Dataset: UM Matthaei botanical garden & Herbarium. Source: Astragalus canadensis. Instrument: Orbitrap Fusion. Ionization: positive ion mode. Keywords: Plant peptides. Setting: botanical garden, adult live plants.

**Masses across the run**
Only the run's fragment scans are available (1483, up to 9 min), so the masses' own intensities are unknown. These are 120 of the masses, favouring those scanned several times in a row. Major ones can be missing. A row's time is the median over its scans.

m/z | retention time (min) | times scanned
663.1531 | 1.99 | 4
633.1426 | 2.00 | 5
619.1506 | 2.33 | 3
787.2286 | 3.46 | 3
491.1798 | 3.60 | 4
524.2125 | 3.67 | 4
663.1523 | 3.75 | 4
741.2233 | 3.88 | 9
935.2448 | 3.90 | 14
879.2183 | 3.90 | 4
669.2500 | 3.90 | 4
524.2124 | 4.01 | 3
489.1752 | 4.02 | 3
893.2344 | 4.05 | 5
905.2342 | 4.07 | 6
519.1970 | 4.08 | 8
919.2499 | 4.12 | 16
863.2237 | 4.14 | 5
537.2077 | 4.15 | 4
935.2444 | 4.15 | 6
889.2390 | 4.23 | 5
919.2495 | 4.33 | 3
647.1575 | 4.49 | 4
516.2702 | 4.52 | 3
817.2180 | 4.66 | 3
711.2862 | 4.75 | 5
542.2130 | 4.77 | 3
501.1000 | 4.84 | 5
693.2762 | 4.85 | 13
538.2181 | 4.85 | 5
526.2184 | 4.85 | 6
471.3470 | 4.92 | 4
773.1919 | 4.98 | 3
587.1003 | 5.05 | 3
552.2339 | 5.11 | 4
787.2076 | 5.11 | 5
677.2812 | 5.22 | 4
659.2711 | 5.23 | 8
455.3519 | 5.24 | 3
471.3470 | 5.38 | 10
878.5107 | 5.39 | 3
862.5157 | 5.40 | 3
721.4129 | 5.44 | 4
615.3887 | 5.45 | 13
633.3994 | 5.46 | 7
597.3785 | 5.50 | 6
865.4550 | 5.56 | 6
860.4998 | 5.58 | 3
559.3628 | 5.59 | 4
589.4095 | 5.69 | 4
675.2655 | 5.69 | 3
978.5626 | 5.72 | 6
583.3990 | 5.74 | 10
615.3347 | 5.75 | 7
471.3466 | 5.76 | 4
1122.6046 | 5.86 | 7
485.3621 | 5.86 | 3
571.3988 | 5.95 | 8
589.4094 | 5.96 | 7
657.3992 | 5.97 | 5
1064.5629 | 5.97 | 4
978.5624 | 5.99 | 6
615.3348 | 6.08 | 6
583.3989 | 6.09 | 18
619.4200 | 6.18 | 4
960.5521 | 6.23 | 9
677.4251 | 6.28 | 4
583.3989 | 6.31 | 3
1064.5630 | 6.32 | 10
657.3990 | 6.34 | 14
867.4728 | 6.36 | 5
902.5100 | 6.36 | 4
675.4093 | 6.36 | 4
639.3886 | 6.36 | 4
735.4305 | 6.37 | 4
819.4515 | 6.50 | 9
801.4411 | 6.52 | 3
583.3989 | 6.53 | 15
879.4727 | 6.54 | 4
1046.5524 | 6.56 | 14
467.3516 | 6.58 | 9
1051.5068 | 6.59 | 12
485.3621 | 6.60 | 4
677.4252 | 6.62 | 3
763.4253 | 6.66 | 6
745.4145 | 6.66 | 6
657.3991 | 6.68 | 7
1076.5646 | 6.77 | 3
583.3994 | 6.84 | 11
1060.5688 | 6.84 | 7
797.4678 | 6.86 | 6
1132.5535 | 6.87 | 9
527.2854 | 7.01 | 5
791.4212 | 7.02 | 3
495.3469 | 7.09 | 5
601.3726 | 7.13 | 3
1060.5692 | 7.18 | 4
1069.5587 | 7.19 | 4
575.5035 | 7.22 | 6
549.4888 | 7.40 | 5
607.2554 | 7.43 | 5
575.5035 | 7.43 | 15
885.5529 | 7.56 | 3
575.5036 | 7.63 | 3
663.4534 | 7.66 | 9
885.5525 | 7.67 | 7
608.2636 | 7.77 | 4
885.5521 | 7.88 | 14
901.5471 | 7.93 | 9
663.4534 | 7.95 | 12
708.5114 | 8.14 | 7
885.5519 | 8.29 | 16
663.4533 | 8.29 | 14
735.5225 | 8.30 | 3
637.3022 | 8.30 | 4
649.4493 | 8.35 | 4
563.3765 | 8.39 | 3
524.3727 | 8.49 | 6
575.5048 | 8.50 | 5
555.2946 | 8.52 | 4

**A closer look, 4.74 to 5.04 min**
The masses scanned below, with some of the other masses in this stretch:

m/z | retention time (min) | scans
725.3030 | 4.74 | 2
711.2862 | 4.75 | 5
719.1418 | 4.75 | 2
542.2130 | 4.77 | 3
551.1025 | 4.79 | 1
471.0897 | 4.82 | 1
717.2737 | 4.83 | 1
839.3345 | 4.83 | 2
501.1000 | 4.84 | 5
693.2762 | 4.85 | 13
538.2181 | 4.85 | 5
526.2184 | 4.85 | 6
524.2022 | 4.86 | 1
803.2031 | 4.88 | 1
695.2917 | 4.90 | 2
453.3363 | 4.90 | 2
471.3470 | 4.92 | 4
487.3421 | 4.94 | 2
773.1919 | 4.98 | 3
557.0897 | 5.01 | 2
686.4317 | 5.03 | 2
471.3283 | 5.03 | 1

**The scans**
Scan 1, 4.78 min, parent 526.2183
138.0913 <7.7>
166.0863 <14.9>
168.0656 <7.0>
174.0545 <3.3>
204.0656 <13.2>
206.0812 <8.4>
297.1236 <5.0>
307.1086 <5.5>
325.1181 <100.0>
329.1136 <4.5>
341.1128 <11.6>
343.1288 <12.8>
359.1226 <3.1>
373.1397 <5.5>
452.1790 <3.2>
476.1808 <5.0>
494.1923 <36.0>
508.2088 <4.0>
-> Ion C27H32N3O8+, likely [M+H]+ of C27H31N3O8; structure open. Estimated probability 0.85. Class: Tetrapyrroles and derivatives.
Assigned peaks:
138.0913: C8H12NO+
166.0863: C9H12NO2+
168.0656: C8H10NO3+
204.0656: C11H10NO3+
206.0812: C11H12NO3+
297.1236: C17H17N2O3+
307.1086: C18H15N2O3+
325.1181: C18H17N2O4+
329.1136: C17H17N2O5+
341.1128: C18H17N2O5+
343.1288: C18H19N2O5+
373.1397: C19H21N2O6+
476.1808: C26H26N3O6+
494.1923: C26H28N3O7+ (CH4O lost)

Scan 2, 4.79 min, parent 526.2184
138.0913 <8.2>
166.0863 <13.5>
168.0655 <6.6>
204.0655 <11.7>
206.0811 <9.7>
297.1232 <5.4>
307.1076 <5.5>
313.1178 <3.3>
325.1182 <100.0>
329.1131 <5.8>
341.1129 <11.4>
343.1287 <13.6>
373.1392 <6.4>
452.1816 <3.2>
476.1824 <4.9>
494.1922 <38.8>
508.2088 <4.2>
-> Ion C27H32N3O8+, likely [M+H]+ of C27H31N3O8; structure open. Estimated probability 0.79.
Assigned peaks:
138.0913: C8H12NO+
166.0863: C9H12NO2+
168.0655: C8H10NO3+
204.0655: C11H10NO3+
206.0811: C11H12NO3+
297.1232: C17H17N2O3+
307.1076: C18H15N2O3+
325.1182: C18H17N2O4+
329.1131: C17H17N2O5+
341.1129: C18H17N2O5+
343.1287: C18H19N2O5+
373.1392: C19H21N2O6+
476.1824: C26H26N3O6+
494.1922: C26H28N3O7+ (CH4O lost)
508.2088: C27H30N3O7+ (H2O lost)

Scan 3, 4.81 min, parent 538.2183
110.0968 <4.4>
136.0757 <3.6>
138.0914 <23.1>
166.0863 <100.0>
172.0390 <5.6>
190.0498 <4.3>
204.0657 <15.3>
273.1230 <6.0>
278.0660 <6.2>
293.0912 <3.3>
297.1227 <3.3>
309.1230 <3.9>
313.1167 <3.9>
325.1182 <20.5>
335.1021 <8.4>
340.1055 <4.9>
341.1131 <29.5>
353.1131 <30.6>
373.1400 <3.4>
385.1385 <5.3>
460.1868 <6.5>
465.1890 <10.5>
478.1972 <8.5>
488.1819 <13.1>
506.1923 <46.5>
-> Ion C28H32N3O8+, likely [M+H]+ of C28H31N3O8; structure open. Estimated probability 0.82.
Assigned peaks:
110.0968: C7H12N+
138.0914: C8H12NO+
166.0863: C9H12NO2+
172.0390: C10H6NO2+
190.0498: C10H8NO3+
204.0657: C11H10NO3+
273.1230: C15H17N2O3+
278.0660: C13H12NO6+
325.1182: C18H17N2O4+
335.1021: C19H15N2O4+
341.1131: C18H17N2O5+
353.1131: C19H17N2O5+
385.1385: C20H21N2O6+
460.1868: C26H26N3O5+ (C2H6O3 lost)
465.1890: C25H27N3O6+•
478.1972: C26H28N3O6+ (C2H4O2 lost)
488.1819: C27H26N3O6+
506.1923: C27H28N3O7+ (CH4O lost)

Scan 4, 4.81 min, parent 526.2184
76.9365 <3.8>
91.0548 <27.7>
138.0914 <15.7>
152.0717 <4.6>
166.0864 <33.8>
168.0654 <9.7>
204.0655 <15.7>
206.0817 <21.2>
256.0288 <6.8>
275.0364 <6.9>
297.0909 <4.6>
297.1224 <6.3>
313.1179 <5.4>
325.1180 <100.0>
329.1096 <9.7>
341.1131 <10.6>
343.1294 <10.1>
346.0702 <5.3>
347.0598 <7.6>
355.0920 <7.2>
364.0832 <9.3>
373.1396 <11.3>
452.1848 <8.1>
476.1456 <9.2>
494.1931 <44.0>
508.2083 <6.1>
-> Ion C27H32N3O8+, likely [M+H]+ of C27H31N3O8; structure open. Estimated probability 0.82. Class: Tetrapyrroles and derivatives.
Assigned peaks:
91.0548: C7H7+
138.0914: C8H12NO+
152.0717: C8H10NO2+
166.0864: C9H12NO2+
168.0654: C8H10NO3+
204.0655: C11H10NO3+
206.0817: C11H12NO3+
313.1179: C17H17N2O4+
325.1180: C18H17N2O4+
341.1131: C18H17N2O5+
343.1294: C18H19N2O5+
355.0920: C18H15N2O6+
364.0832: C20H14NO6+
373.1396: C19H21N2O6+
494.1931: C26H28N3O7+ (CH4O lost)
508.2083: C27H30N3O7+ (H2O lost)

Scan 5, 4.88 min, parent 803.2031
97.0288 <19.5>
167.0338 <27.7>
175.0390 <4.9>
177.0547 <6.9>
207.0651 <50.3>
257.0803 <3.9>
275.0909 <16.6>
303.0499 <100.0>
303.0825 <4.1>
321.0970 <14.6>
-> The ion is C37H39O20+. Estimated probability 1.00. Class: Flavonoids.
Assigned peaks:
97.0288: C5H5O2+
167.0338: C8H7O4+
175.0390: C10H7O3+
177.0547: C10H9O3+
207.0651: C11H11O4+
275.0909: C15H15O5+
303.0499: C15H11O7+
321.0970: C16H17O7+

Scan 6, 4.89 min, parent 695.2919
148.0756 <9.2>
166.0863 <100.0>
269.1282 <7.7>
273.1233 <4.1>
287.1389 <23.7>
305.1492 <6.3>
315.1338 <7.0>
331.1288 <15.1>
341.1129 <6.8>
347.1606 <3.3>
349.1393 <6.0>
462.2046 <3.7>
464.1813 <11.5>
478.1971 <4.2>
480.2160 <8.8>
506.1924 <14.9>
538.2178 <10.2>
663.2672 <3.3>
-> Ion C35H43N4O11+, likely [M+H]+ of C35H42N4O11; structure open. Estimated probability 0.95. Class: Tetrapyrroles and derivatives.
Assigned peaks:
148.0756: C9H10NO+
166.0863: C9H12NO2+
269.1282: C16H17N2O2+
273.1233: C15H17N2O3+
287.1389: C16H19N2O3+
305.1492: C16H21N2O4+
315.1338: C17H19N2O4+
331.1288: C17H19N2O5+
341.1129: C18H17N2O5+
349.1393: C17H21N2O6+
464.1813: C25H26N3O6+
478.1971: C26H28N3O6+
506.1924: C27H28N3O7+

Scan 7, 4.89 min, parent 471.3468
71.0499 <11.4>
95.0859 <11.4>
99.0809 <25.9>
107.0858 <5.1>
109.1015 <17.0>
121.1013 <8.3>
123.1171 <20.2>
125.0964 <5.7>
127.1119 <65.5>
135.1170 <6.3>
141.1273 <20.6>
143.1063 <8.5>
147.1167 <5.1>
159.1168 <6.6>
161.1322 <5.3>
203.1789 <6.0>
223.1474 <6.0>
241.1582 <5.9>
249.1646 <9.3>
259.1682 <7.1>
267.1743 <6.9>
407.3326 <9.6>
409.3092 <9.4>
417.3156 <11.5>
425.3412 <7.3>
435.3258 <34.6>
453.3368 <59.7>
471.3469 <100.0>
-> The ion is C30H47O4+. Estimated probability 1.00.
Assigned peaks:
71.0499: C4H7O+
95.0859: C7H11+
99.0809: C6H11O+
107.0858: C8H11+
109.1015: C8H13+
121.1013: C9H13+
125.0964: C8H13O+
127.1119: C8H15O+
135.1170: C10H15+
141.1273: C9H17O+
143.1063: C8H15O2+
147.1167: C11H15+
159.1168: C12H15+
161.1322: C12H17+
203.1789: C15H23+
241.1582: C17H21O+
249.1646: C19H21+
267.1743: C19H23O+
407.3326: C29H43O+ (CH2O2 + H2O lost)
409.3092: C28H41O2+ (C2H6O2 lost)
417.3156: C30H41O+ (3 H2O lost)
425.3412: C29H45O2+ (CH2O2 lost)
435.3258: C30H43O2+ (2 H2O lost)
453.3368: C30H45O3+ (H2O lost)
471.3469: C30H47O4+ precursor

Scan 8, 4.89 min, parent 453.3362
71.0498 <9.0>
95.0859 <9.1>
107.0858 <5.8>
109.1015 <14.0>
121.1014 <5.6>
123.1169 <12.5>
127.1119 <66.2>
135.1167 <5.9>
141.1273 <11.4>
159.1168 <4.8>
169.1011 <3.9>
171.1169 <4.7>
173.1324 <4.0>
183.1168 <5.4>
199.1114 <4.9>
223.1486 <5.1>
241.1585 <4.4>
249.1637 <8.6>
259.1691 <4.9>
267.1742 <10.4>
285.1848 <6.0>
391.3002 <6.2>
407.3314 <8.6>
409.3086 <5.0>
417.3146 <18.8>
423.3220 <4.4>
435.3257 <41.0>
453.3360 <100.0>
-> The ion is C30H45O3+. Estimated probability 1.00. Class: Steroids and steroid derivatives.
Assigned peaks:
71.0498: C4H7O+
95.0859: C7H11+
107.0858: C8H11+
109.1015: C8H13+
121.1014: C9H13+
127.1119: C8H15O+
135.1167: C10H15+
141.1273: C9H17O+
159.1168: C12H15+
169.1011: C13H13+
171.1169: C13H15+
173.1324: C13H17+
183.1168: C14H15+
199.1114: C14H15O+
223.1486: C17H19+
241.1585: C17H21O+
249.1637: C19H21+
259.1691: C17H23O2+
267.1742: C19H23O+
285.1848: C19H25O2+
391.3002: C28H39O+ (C2H6O2 lost)
407.3314: C29H43O+ (CH2O2 lost)
417.3146: C30H41O+ (2 H2O lost)
435.3257: C30H43O2+ (H2O lost)
453.3360: C30H45O3+ precursor

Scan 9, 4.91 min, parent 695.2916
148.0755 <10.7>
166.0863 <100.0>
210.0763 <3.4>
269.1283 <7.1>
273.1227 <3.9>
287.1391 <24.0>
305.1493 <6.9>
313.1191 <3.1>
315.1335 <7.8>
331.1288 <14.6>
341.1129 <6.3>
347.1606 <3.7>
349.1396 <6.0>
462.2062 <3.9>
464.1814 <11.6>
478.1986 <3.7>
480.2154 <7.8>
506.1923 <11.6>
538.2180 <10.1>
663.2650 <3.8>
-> Ion C35H43N4O11+, likely [M+H]+ of C35H42N4O11; structure open. Estimated probability 0.95. Class: Tetrapyrroles and derivatives.
Assigned peaks:
148.0755: C9H10NO+
166.0863: C9H12NO2+
269.1283: C16H17N2O2+
287.1391: C16H19N2O3+
305.1493: C16H21N2O4+
315.1335: C17H19N2O4+
331.1288: C17H19N2O5+
341.1129: C18H17N2O5+
349.1396: C17H21N2O6+
464.1814: C25H26N3O6+
480.2154: C26H30N3O6+
506.1923: C27H28N3O7+
538.2180: C28H32N3O8+

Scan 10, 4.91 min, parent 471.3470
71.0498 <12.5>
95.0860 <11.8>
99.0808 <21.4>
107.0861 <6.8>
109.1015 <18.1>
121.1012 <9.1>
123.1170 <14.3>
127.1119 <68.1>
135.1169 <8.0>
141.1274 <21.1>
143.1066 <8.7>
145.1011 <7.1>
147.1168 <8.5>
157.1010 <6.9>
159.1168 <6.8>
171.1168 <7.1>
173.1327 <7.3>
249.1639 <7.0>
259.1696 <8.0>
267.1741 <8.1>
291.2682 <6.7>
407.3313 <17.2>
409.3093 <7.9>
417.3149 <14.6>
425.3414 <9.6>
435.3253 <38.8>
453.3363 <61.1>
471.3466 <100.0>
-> The ion is C30H47O4+. Estimated probability 1.00.
Assigned peaks:
71.0498: C4H7O+
95.0860: C7H11+
99.0808: C6H11O+
107.0861: C8H11+
109.1015: C8H13+
121.1012: C9H13+
127.1119: C8H15O+
135.1169: C10H15+
141.1274: C9H17O+
143.1066: C8H15O2+
145.1011: C11H13+
147.1168: C11H15+
157.1010: C12H13+
159.1168: C12H15+
171.1168: C13H15+
173.1327: C13H17+
249.1639: C19H21+
259.1696: C17H23O2+
267.1741: C19H23O+
291.2682: C20H35O+
407.3313: C29H43O+ (CH2O2 + H2O lost)
409.3093: C28H41O2+ (C2H6O2 lost)
417.3149: C30H41O+ (3 H2O lost)
425.3414: C29H45O2+ (CH2O2 lost)
435.3253: C30H43O2+ (2 H2O lost)
453.3363: C30H45O3+ (H2O lost)
471.3466: C30H47O4+ precursor

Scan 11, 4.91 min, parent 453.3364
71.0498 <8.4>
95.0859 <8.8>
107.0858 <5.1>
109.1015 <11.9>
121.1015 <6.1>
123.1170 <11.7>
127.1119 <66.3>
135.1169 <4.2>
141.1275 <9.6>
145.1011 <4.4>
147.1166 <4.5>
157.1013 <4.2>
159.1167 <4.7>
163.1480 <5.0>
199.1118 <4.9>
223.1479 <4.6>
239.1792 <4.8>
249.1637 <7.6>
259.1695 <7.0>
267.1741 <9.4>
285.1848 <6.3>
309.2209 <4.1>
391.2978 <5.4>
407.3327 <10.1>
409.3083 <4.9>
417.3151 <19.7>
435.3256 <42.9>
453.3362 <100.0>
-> The ion is C30H45O3+. Estimated probability 1.00. Class: Steroids and steroid derivatives.
Assigned peaks:
71.0498: C4H7O+
95.0859: C7H11+
107.0858: C8H11+
109.1015: C8H13+
121.1015: C9H13+
127.1119: C8H15O+
135.1169: C10H15+
141.1275: C9H17O+
145.1011: C11H13+
147.1166: C11H15+
157.1013: C12H13+
159.1167: C12H15+
163.1480: C12H19+
199.1118: C14H15O+
223.1479: C17H19+
239.1792: C18H23+
249.1637: C19H21+
259.1695: C17H23O2+
267.1741: C19H23O+
285.1848: C19H25O2+
309.2209: C22H29O+
407.3327: C29H43O+ (CH2O2 lost)
417.3151: C30H41O+ (2 H2O lost)
435.3256: C30H43O2+ (H2O lost)
453.3362: C30H45O3+ precursor

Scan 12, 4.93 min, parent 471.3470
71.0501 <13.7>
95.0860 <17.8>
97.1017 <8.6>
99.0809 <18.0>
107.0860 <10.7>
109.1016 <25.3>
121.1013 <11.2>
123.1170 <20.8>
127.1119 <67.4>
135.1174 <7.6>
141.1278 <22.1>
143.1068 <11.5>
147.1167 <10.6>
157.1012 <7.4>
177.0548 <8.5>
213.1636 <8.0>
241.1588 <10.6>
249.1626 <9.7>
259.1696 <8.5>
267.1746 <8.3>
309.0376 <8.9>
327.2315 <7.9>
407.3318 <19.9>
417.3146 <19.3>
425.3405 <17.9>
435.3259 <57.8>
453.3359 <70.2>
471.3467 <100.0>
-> The ion is C30H47O4+. Estimated probability 1.00.
Assigned peaks:
71.0501: C4H7O+
95.0860: C7H11+
97.1017: C7H13+
99.0809: C6H11O+
107.0860: C8H11+
109.1016: C8H13+
121.1013: C9H13+
127.1119: C8H15O+
135.1174: C10H15+
141.1278: C9H17O+
143.1068: C8H15O2+
147.1167: C11H15+
157.1012: C12H13+
177.0548: C10H9O3+
213.1636: C16H21+
241.1588: C17H21O+
259.1696: C17H23O2+
267.1746: C19H23O+
327.2315: C22H31O2+
407.3318: C29H43O+ (CH2O2 + H2O lost)
417.3146: C30H41O+ (3 H2O lost)
425.3405: C29H45O2+ (CH2O2 lost)
435.3259: C30H43O2+ (2 H2O lost)
453.3359: C30H45O3+ (H2O lost)
471.3467: C30H47O4+ precursor

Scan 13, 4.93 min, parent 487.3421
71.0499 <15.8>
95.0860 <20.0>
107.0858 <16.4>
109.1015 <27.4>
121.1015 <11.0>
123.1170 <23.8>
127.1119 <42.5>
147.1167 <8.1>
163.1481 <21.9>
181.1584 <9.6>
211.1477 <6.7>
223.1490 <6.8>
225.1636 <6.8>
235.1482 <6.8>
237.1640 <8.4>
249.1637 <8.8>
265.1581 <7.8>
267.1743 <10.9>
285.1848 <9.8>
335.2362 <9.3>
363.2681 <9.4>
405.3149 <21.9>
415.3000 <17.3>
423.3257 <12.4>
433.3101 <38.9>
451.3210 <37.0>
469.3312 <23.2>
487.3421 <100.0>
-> The ion is C30H47O5+. Estimated probability 0.99.
Assigned peaks:
71.0499: C4H7O+
95.0860: C7H11+
107.0858: C8H11+
109.1015: C8H13+
121.1015: C9H13+
127.1119: C8H15O+
147.1167: C11H15+
163.1481: C12H19+
181.1584: C12H21O+
211.1477: C16H19+
223.1490: C17H19+
225.1636: C17H21+
235.1482: C18H19+
237.1640: C18H21+
249.1637: C19H21+
265.1581: C19H21O+
267.1743: C19H23O+
285.1848: C19H25O2+
405.3149: C29H41O+
415.3000: C30H39O+
423.3257: C29H43O2+ (CH2O2 + H2O lost)
433.3101: C30H41O2+ (3 H2O lost)
451.3210: C30H43O3+ (2 H2O lost)
469.3312: C30H45O4+ (H2O lost)
487.3421: C30H47O5+ precursor

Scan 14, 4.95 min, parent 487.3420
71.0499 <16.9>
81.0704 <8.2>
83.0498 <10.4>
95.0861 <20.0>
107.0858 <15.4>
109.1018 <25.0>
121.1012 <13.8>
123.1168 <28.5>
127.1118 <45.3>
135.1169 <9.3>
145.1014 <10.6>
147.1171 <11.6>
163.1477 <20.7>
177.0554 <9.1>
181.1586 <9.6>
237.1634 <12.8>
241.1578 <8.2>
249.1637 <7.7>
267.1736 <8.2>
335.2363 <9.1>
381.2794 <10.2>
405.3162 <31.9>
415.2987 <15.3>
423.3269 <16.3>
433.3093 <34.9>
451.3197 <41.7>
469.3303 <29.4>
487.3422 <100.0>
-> The ion is C30H47O5+. Estimated probability 0.99.
Assigned peaks:
71.0499: C4H7O+
81.0704: C6H9+
83.0498: C5H7O+
95.0861: C7H11+
107.0858: C8H11+
109.1018: C8H13+
121.1012: C9H13+
127.1118: C8H15O+
135.1169: C10H15+
145.1014: C11H13+
147.1171: C11H15+
163.1477: C12H19+
177.0554: C10H9O3+
181.1586: C12H21O+
237.1634: C18H21+
249.1637: C19H21+
381.2794: C26H37O2+
405.3162: C29H41O+
415.2987: C30H39O+
423.3269: C29H43O2+ (CH2O2 + H2O lost)
433.3093: C30H41O2+ (3 H2O lost)
451.3197: C30H43O3+ (2 H2O lost)
469.3303: C30H45O4+ (H2O lost)
487.3422: C30H47O5+ precursor

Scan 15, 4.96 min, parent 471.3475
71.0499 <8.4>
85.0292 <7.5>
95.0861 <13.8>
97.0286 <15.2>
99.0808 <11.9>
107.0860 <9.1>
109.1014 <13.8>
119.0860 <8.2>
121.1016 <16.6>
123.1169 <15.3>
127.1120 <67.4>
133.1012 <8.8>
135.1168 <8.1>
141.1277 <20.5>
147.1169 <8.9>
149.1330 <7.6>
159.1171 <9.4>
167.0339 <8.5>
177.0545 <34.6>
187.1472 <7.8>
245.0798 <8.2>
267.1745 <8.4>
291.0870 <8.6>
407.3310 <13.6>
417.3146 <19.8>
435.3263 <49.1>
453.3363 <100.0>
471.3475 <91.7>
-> The ion is C30H47O4+. Estimated probability 1.00.
Assigned peaks:
71.0499: C4H7O+
85.0292: C4H5O2+
95.0861: C7H11+
97.0286: C5H5O2+
99.0808: C6H11O+
107.0860: C8H11+
109.1014: C8H13+
119.0860: C9H11+
121.1016: C9H13+
127.1120: C8H15O+
133.1012: C10H13+
135.1168: C10H15+
141.1277: C9H17O+
147.1169: C11H15+
149.1330: C11H17+
159.1171: C12H15+
167.0339: C8H7O4+
177.0545: C10H9O3+
267.1745: C19H23O+
407.3310: C29H43O+ (CH2O2 + H2O lost)
417.3146: C30H41O+ (3 H2O lost)
435.3263: C30H43O2+ (2 H2O lost)
453.3363: C30H45O3+ (H2O lost)
471.3475: C30H47O4+ precursor

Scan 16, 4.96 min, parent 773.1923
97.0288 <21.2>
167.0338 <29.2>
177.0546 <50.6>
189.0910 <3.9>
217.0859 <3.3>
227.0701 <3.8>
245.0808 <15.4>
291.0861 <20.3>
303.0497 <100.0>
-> The ion is C36H37O19+. Estimated probability 0.99. Class: Flavonoids.
Assigned peaks:
97.0288: C5H5O2+
167.0338: C8H7O4+
177.0546: C10H9O3+
245.0808: C14H13O4+
291.0861: C15H15O6+
303.0497: C15H11O7+

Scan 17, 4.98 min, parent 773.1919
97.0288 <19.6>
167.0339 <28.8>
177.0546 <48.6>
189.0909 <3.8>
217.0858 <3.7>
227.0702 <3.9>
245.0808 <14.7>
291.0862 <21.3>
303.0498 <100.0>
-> The ion is C36H37O19+. Estimated probability 0.99. Class: Flavonoids.
Assigned peaks:
97.0288: C5H5O2+
167.0339: C8H7O4+
177.0546: C10H9O3+
245.0808: C14H13O4+
291.0862: C15H15O6+
303.0498: C15H11O7+

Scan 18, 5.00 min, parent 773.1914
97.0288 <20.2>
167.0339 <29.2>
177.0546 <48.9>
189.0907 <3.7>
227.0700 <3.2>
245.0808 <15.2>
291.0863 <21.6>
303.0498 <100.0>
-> The ion is C36H37O19+. Estimated probability 0.99. Class: Flavonoids.
Assigned peaks:
97.0288: C5H5O2+
167.0339: C8H7O4+
177.0546: C10H9O3+
245.0808: C14H13O4+
291.0863: C15H15O6+
303.0498: C15H11O7+

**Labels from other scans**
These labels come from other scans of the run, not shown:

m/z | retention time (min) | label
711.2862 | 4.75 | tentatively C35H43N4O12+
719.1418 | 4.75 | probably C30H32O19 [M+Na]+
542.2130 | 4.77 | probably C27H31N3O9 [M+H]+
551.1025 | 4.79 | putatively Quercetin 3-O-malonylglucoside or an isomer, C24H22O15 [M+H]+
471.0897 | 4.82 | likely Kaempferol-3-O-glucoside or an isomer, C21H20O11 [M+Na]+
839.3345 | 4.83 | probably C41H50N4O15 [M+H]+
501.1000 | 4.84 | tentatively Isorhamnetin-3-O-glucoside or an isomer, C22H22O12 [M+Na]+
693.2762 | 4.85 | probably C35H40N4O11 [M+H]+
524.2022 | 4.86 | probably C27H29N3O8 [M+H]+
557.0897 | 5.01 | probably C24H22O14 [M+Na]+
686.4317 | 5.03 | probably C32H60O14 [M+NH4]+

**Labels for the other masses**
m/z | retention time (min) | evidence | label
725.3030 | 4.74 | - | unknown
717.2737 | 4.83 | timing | probably [M+Na]+ of the molecule that gives 695.2917 (C35H42N4O11)
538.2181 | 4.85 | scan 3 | probably C28H31N3O8 [M+H]+
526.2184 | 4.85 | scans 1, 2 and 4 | probably C27H31N3O8 [M+H]+
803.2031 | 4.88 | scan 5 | C37H39O20+
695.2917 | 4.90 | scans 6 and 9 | probably C35H42N4O11 [M+H]+
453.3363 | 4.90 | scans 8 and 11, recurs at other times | C30H45O3+ (perhaps background, or a peak's tail)
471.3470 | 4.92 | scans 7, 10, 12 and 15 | C30H47O4+
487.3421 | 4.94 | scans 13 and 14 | C30H47O5+
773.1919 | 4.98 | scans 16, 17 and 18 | C36H37O19+
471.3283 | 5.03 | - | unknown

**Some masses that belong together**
- At 4.90 min, 2 masses probably come from one molecule, C35H42N4O11: 695.2917 [M+H]+ and 717.2737 [M+Na]+.